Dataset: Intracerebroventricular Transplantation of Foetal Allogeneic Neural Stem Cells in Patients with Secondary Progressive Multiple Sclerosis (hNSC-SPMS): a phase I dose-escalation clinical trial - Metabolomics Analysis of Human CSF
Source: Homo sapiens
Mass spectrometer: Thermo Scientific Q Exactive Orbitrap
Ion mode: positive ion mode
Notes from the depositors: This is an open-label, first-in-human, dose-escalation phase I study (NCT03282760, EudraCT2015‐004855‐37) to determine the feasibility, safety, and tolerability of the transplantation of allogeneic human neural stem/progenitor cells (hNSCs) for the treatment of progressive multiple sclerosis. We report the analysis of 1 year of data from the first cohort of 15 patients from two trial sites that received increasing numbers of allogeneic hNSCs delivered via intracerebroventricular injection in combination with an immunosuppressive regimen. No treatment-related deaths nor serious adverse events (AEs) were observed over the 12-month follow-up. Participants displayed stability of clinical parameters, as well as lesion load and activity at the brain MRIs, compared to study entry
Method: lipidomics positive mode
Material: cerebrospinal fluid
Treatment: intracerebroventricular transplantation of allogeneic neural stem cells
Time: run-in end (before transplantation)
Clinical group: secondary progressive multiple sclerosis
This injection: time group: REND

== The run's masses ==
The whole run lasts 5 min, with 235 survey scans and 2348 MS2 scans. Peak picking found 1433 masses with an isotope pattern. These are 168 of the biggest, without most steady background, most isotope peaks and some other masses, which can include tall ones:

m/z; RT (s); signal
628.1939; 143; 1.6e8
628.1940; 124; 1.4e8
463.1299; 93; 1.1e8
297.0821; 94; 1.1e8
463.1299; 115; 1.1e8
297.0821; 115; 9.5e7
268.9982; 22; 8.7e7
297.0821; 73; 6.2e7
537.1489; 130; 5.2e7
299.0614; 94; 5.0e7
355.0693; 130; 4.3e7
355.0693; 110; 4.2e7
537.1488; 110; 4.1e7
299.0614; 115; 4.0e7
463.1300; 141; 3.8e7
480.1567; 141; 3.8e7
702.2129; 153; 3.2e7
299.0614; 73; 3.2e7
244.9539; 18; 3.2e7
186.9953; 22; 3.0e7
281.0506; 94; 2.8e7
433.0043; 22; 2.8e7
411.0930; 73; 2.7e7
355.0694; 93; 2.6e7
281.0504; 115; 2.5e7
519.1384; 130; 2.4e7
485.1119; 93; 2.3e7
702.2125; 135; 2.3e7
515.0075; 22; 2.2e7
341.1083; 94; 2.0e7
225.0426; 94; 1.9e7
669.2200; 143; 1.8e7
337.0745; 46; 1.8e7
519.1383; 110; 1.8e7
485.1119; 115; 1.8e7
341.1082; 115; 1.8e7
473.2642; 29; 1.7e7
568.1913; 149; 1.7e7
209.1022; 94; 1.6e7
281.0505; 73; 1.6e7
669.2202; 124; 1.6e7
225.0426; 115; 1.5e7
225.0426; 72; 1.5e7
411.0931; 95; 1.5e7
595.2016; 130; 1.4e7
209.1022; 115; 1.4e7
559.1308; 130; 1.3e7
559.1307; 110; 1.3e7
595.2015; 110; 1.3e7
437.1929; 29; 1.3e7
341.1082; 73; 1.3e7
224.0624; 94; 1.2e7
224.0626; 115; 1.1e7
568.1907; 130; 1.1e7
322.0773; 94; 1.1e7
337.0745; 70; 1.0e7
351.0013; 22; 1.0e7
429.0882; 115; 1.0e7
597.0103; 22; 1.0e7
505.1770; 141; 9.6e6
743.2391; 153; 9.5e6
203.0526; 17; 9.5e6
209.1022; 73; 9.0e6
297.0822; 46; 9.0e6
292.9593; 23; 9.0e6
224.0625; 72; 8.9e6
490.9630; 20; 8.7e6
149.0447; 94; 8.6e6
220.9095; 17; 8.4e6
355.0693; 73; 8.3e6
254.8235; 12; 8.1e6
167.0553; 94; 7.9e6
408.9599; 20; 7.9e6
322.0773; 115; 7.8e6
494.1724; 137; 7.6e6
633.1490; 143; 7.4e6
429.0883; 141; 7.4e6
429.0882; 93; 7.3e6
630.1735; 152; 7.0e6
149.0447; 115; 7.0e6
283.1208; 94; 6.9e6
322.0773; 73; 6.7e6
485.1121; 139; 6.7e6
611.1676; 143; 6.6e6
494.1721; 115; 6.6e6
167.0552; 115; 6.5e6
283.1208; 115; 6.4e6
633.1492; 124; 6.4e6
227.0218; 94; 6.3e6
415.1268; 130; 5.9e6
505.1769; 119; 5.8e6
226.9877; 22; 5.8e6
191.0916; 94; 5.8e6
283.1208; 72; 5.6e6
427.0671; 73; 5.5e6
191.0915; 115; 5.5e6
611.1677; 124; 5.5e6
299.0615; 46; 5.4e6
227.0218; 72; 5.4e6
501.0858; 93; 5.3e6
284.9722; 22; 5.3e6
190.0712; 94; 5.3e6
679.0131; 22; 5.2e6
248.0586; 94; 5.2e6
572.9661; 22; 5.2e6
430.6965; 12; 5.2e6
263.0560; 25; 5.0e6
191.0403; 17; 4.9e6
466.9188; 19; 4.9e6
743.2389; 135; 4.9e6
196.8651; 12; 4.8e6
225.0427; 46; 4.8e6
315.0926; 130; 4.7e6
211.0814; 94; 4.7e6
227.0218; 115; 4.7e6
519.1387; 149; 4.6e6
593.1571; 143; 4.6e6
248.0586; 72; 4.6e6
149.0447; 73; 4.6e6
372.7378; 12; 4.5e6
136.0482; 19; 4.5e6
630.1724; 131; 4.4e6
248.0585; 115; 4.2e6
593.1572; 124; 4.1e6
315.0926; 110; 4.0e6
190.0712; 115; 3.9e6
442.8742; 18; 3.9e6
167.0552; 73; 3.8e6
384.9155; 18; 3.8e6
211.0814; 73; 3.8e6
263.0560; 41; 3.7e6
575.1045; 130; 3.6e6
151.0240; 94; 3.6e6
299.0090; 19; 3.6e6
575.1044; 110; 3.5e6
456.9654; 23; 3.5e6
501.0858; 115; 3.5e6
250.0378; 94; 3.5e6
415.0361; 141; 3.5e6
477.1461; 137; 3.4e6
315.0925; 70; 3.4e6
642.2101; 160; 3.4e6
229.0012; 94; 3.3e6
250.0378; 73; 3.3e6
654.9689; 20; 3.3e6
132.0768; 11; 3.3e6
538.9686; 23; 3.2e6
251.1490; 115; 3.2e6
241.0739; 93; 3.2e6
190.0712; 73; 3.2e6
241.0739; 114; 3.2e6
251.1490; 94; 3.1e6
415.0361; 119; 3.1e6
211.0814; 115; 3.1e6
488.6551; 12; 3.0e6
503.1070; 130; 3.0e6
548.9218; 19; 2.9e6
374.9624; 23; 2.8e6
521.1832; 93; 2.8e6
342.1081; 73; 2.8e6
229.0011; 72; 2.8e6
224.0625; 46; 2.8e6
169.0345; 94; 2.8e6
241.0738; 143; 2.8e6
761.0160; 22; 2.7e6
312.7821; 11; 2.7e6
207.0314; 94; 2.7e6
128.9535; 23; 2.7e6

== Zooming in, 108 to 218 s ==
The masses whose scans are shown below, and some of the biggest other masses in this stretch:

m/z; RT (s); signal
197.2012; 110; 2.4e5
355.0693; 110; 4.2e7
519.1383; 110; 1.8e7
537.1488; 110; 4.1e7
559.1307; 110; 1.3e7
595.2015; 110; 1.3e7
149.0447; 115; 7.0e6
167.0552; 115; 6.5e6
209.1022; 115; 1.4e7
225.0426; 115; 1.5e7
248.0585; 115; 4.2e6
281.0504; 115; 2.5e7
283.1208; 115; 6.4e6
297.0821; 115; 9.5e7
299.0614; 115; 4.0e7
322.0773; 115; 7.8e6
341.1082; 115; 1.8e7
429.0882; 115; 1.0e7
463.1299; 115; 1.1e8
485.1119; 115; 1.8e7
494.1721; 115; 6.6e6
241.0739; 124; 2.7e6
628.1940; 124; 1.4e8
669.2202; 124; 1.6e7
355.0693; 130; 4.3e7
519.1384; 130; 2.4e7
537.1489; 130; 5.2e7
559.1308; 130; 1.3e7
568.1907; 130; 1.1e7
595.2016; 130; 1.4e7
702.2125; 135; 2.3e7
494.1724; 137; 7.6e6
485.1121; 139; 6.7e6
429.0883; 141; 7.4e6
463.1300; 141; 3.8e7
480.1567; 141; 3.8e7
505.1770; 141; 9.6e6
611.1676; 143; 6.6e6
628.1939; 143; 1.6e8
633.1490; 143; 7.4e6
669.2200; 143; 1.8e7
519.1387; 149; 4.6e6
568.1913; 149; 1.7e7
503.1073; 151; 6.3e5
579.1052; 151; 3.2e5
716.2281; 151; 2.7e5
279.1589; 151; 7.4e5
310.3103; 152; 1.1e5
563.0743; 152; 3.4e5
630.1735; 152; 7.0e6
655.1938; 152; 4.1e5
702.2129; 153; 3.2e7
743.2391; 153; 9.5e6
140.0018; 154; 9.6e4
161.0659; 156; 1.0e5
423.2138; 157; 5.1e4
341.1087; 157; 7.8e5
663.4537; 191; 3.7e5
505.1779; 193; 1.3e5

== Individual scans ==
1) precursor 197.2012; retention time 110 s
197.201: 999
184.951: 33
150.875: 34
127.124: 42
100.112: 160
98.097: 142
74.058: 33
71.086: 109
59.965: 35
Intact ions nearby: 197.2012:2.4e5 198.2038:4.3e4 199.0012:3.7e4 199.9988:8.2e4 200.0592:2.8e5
The ion is C12H25N2+. (p = 0.99).
Peak formulas, by exact mass: 197.201: C12H25N2+ (precursor); 127.124: C7H15N2+; 100.112: C6H14N+; 98.097: C6H12N+; 71.086: C5H11+

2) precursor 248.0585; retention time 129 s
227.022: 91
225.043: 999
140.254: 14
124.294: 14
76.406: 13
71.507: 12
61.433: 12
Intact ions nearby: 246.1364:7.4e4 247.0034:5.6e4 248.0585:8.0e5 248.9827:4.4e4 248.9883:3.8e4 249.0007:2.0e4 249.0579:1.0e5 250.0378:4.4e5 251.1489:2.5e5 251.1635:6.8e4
Reads as siloxane background ion. (p = 0.95)

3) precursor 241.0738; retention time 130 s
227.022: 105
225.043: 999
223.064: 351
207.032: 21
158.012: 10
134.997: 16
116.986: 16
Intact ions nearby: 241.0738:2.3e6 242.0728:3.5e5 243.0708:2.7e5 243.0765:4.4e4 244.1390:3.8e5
Reads as siloxane background ion. (p = 0.95)

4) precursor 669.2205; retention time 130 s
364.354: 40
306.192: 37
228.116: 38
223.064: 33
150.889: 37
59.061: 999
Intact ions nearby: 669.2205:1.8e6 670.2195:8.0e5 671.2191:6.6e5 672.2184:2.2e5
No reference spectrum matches. Tentative formulas, best first: C38H34N2NaO8+, score 0.09; C34H38ClN2O10+, score 0.09.

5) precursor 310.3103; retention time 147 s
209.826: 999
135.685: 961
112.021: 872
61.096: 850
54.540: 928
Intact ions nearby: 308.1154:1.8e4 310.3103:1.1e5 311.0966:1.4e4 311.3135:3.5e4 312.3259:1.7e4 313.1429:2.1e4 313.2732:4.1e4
Tentative composition C20H40NO+. This scan alone may not settle the call. Much of the strong signal is not assigned to this ion.

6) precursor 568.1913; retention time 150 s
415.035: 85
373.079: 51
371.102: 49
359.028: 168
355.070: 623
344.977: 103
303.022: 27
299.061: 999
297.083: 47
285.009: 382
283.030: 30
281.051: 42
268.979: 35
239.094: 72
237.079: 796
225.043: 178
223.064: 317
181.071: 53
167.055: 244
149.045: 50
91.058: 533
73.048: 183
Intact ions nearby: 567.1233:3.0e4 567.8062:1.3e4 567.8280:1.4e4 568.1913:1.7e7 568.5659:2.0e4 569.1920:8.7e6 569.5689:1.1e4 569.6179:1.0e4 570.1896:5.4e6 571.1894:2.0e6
Reads as siloxane background ion. (p = 0.95)

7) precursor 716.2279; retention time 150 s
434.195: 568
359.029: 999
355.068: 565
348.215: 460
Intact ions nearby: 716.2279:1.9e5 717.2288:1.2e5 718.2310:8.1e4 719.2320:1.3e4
Reads as siloxane background ion. This scan alone may not settle the call. (p = 0.93)

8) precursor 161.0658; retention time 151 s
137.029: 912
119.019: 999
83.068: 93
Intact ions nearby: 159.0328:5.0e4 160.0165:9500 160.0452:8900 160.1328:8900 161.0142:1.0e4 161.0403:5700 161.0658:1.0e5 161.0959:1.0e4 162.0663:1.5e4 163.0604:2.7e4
Probably not a sample metabolite as such: magnesium adduct ion, MgC5H13O4+. This scan alone may not settle the call. (p = 0.79)

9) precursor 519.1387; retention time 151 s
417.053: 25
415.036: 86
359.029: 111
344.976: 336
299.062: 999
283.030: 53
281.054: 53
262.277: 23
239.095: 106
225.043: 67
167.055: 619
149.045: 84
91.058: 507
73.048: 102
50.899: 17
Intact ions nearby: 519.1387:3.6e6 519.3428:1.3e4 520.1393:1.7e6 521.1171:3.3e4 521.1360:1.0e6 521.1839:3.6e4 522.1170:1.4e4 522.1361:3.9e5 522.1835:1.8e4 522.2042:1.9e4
Reads as siloxane background ion. (p = 0.95)

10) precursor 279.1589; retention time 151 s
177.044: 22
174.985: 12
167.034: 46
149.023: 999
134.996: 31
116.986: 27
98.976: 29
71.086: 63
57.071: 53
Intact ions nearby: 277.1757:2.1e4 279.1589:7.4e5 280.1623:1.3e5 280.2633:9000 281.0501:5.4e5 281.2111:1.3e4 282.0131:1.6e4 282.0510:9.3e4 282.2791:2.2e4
[M+H]+ of C16H22O4; best candidate, uncertain: MEHP, CCCCC(CC)COC(=O)c1ccccc1C(=O)O. (p = 0.55). Class: Benzene and substituted derivatives.
Peak formulas, by exact mass: 167.034: C8H7O4+; 149.023: C8H5O3+; 71.086: C5H11+; 57.071: C4H9+
Ranked candidates for C16H22O4 [M+H]+: MEHP, CCCCC(CC)COC(=O)c1ccccc1C(=O)O (0.55); Dibutyl phthalate, CCCCOC(=O)c1ccccc1C(=O)OCCCC (0.08); Octyl hydrogen phthalate, CCCCCCCCOC(=O)c1ccccc1C(=O)O (0.06); Diisobutyl phthalate, CC(C)COC(=O)c1ccccc1C(=O)OCC(C)C (0.04); something else (0.27)

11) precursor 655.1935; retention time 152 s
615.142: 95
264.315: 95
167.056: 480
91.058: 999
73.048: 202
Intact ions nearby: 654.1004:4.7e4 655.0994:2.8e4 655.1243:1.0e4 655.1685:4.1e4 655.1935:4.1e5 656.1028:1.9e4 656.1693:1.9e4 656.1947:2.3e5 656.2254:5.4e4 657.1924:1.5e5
Reads as siloxane background ion. (p = 0.95)

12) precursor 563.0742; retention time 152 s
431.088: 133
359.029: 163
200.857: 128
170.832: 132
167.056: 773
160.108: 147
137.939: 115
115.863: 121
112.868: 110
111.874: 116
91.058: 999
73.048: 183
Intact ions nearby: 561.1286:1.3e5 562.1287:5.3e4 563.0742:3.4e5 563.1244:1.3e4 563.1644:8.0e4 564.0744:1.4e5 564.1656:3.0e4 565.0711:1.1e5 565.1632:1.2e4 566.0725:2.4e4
Reads as siloxane background ion. (p = 0.95)

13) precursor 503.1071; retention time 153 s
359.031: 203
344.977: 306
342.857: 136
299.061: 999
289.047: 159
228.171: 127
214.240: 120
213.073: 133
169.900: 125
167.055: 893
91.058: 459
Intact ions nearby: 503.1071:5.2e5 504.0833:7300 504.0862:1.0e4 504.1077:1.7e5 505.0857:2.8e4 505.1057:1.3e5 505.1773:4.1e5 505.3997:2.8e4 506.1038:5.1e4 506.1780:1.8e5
Reads as siloxane background ion. (p = 0.95)

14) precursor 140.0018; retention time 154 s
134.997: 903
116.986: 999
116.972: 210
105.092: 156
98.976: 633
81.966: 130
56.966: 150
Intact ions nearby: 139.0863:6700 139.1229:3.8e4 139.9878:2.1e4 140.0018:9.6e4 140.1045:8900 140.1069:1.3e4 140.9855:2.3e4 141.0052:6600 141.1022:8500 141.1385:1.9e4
Reads as inorganic or metal-containing ion. (p = 0.80)

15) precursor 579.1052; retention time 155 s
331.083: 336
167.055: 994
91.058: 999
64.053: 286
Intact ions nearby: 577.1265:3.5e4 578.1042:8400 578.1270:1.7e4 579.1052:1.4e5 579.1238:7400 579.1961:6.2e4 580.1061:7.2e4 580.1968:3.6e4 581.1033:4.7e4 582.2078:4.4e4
Reads as siloxane background ion. This scan alone may not settle the call. (p = 0.93)

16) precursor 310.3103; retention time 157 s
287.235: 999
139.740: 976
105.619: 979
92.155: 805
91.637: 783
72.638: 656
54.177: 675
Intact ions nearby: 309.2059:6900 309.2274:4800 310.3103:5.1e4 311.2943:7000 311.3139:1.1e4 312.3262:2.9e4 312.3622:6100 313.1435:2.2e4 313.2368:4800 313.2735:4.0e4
The ion is C20H40NO+. This scan alone may not settle the call. Much of the strong signal is not assigned to this ion.

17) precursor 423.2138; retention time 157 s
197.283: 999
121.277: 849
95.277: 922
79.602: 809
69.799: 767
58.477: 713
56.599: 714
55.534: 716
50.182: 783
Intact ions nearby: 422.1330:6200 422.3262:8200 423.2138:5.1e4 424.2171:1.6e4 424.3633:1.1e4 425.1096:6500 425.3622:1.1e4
Tentative composition C24H32NaO5+. This ion alone may not settle the call. Much of the strong signal is not assigned to this ion.

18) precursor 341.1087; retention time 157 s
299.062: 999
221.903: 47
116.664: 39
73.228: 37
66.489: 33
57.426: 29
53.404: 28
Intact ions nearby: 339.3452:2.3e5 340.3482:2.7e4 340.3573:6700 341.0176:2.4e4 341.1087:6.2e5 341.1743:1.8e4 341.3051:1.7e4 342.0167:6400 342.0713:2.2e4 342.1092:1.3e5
Reads as siloxane background ion. This scan alone may not settle the call. (p = 0.93)

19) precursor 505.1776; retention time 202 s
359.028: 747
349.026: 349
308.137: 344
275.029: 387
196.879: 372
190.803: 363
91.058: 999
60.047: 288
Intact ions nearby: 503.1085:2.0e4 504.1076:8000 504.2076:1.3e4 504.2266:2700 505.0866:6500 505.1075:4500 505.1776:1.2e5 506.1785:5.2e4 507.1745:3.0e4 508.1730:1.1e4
Reads as siloxane background ion. This scan alone may not settle the call. (p = 0.93)

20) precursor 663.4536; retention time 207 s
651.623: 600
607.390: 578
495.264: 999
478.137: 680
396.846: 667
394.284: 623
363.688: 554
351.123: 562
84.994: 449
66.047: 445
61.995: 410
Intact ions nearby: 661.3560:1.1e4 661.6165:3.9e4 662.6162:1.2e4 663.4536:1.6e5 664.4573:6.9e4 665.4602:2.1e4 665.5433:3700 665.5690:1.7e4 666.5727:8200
The ion is C42H64O4P+. This scan alone may not settle the call. Much of the strong signal is not assigned to this ion.

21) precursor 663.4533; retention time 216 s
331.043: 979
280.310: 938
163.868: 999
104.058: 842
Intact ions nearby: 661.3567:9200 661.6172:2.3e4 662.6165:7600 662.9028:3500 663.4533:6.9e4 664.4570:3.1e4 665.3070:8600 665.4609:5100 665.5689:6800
Tentative composition C42H64O4P+. This scan alone may not settle the call. Much of the strong signal is not assigned to this ion.

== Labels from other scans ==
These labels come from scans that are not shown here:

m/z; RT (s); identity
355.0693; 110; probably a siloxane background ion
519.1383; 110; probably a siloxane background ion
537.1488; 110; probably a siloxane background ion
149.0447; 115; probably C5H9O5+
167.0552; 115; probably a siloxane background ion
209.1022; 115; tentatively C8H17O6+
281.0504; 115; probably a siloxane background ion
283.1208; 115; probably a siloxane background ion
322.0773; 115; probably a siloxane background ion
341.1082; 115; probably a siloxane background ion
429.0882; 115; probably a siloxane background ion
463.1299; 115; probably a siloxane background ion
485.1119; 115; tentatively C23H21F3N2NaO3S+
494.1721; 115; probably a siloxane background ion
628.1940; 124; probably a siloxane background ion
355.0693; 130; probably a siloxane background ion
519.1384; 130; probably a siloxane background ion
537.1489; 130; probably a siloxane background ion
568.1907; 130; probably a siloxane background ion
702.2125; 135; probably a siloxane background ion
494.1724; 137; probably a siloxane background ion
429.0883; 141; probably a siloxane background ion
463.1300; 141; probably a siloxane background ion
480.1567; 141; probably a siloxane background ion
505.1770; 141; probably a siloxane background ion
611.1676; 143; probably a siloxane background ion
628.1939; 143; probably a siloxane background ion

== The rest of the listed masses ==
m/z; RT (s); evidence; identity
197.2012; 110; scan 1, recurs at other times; C12H25N2+ (perhaps background, or a peak's tail)
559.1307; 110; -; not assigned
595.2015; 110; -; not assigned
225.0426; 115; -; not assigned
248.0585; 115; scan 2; probably a siloxane background ion
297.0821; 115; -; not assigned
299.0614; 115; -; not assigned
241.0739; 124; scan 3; probably a siloxane background ion
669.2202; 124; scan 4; not assigned
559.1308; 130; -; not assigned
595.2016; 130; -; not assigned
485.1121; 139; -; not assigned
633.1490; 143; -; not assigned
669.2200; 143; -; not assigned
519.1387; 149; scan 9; probably a siloxane background ion
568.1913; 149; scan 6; probably a siloxane background ion
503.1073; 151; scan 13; probably a siloxane background ion
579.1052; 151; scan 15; probably a siloxane background ion
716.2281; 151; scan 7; probably a siloxane background ion
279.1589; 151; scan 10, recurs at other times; tentatively MEHP, C16H22O4 [M+H]+, usually a lab contaminant (perhaps background, or a peak's tail)
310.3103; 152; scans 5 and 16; tentatively C20H40NO+ (the spectrum may be mixed)
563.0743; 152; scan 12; probably a siloxane background ion
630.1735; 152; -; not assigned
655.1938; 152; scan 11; probably a siloxane background ion
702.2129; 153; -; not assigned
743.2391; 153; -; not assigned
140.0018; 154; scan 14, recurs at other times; probably an inorganic or metal-containing ion (perhaps background, or a peak's tail)
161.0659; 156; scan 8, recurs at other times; probably a magnesium adduct ion (perhaps background, or a peak's tail)
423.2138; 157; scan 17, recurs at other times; tentatively C24H32NaO5+ (the spectrum may be mixed) (perhaps background, or a peak's tail)
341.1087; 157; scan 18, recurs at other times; probably a siloxane background ion (perhaps background, or a peak's tail)
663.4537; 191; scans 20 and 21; probably C42H64O4P+ (the spectrum may be mixed)
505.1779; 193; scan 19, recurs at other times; probably a siloxane background ion (perhaps background, or a peak's tail)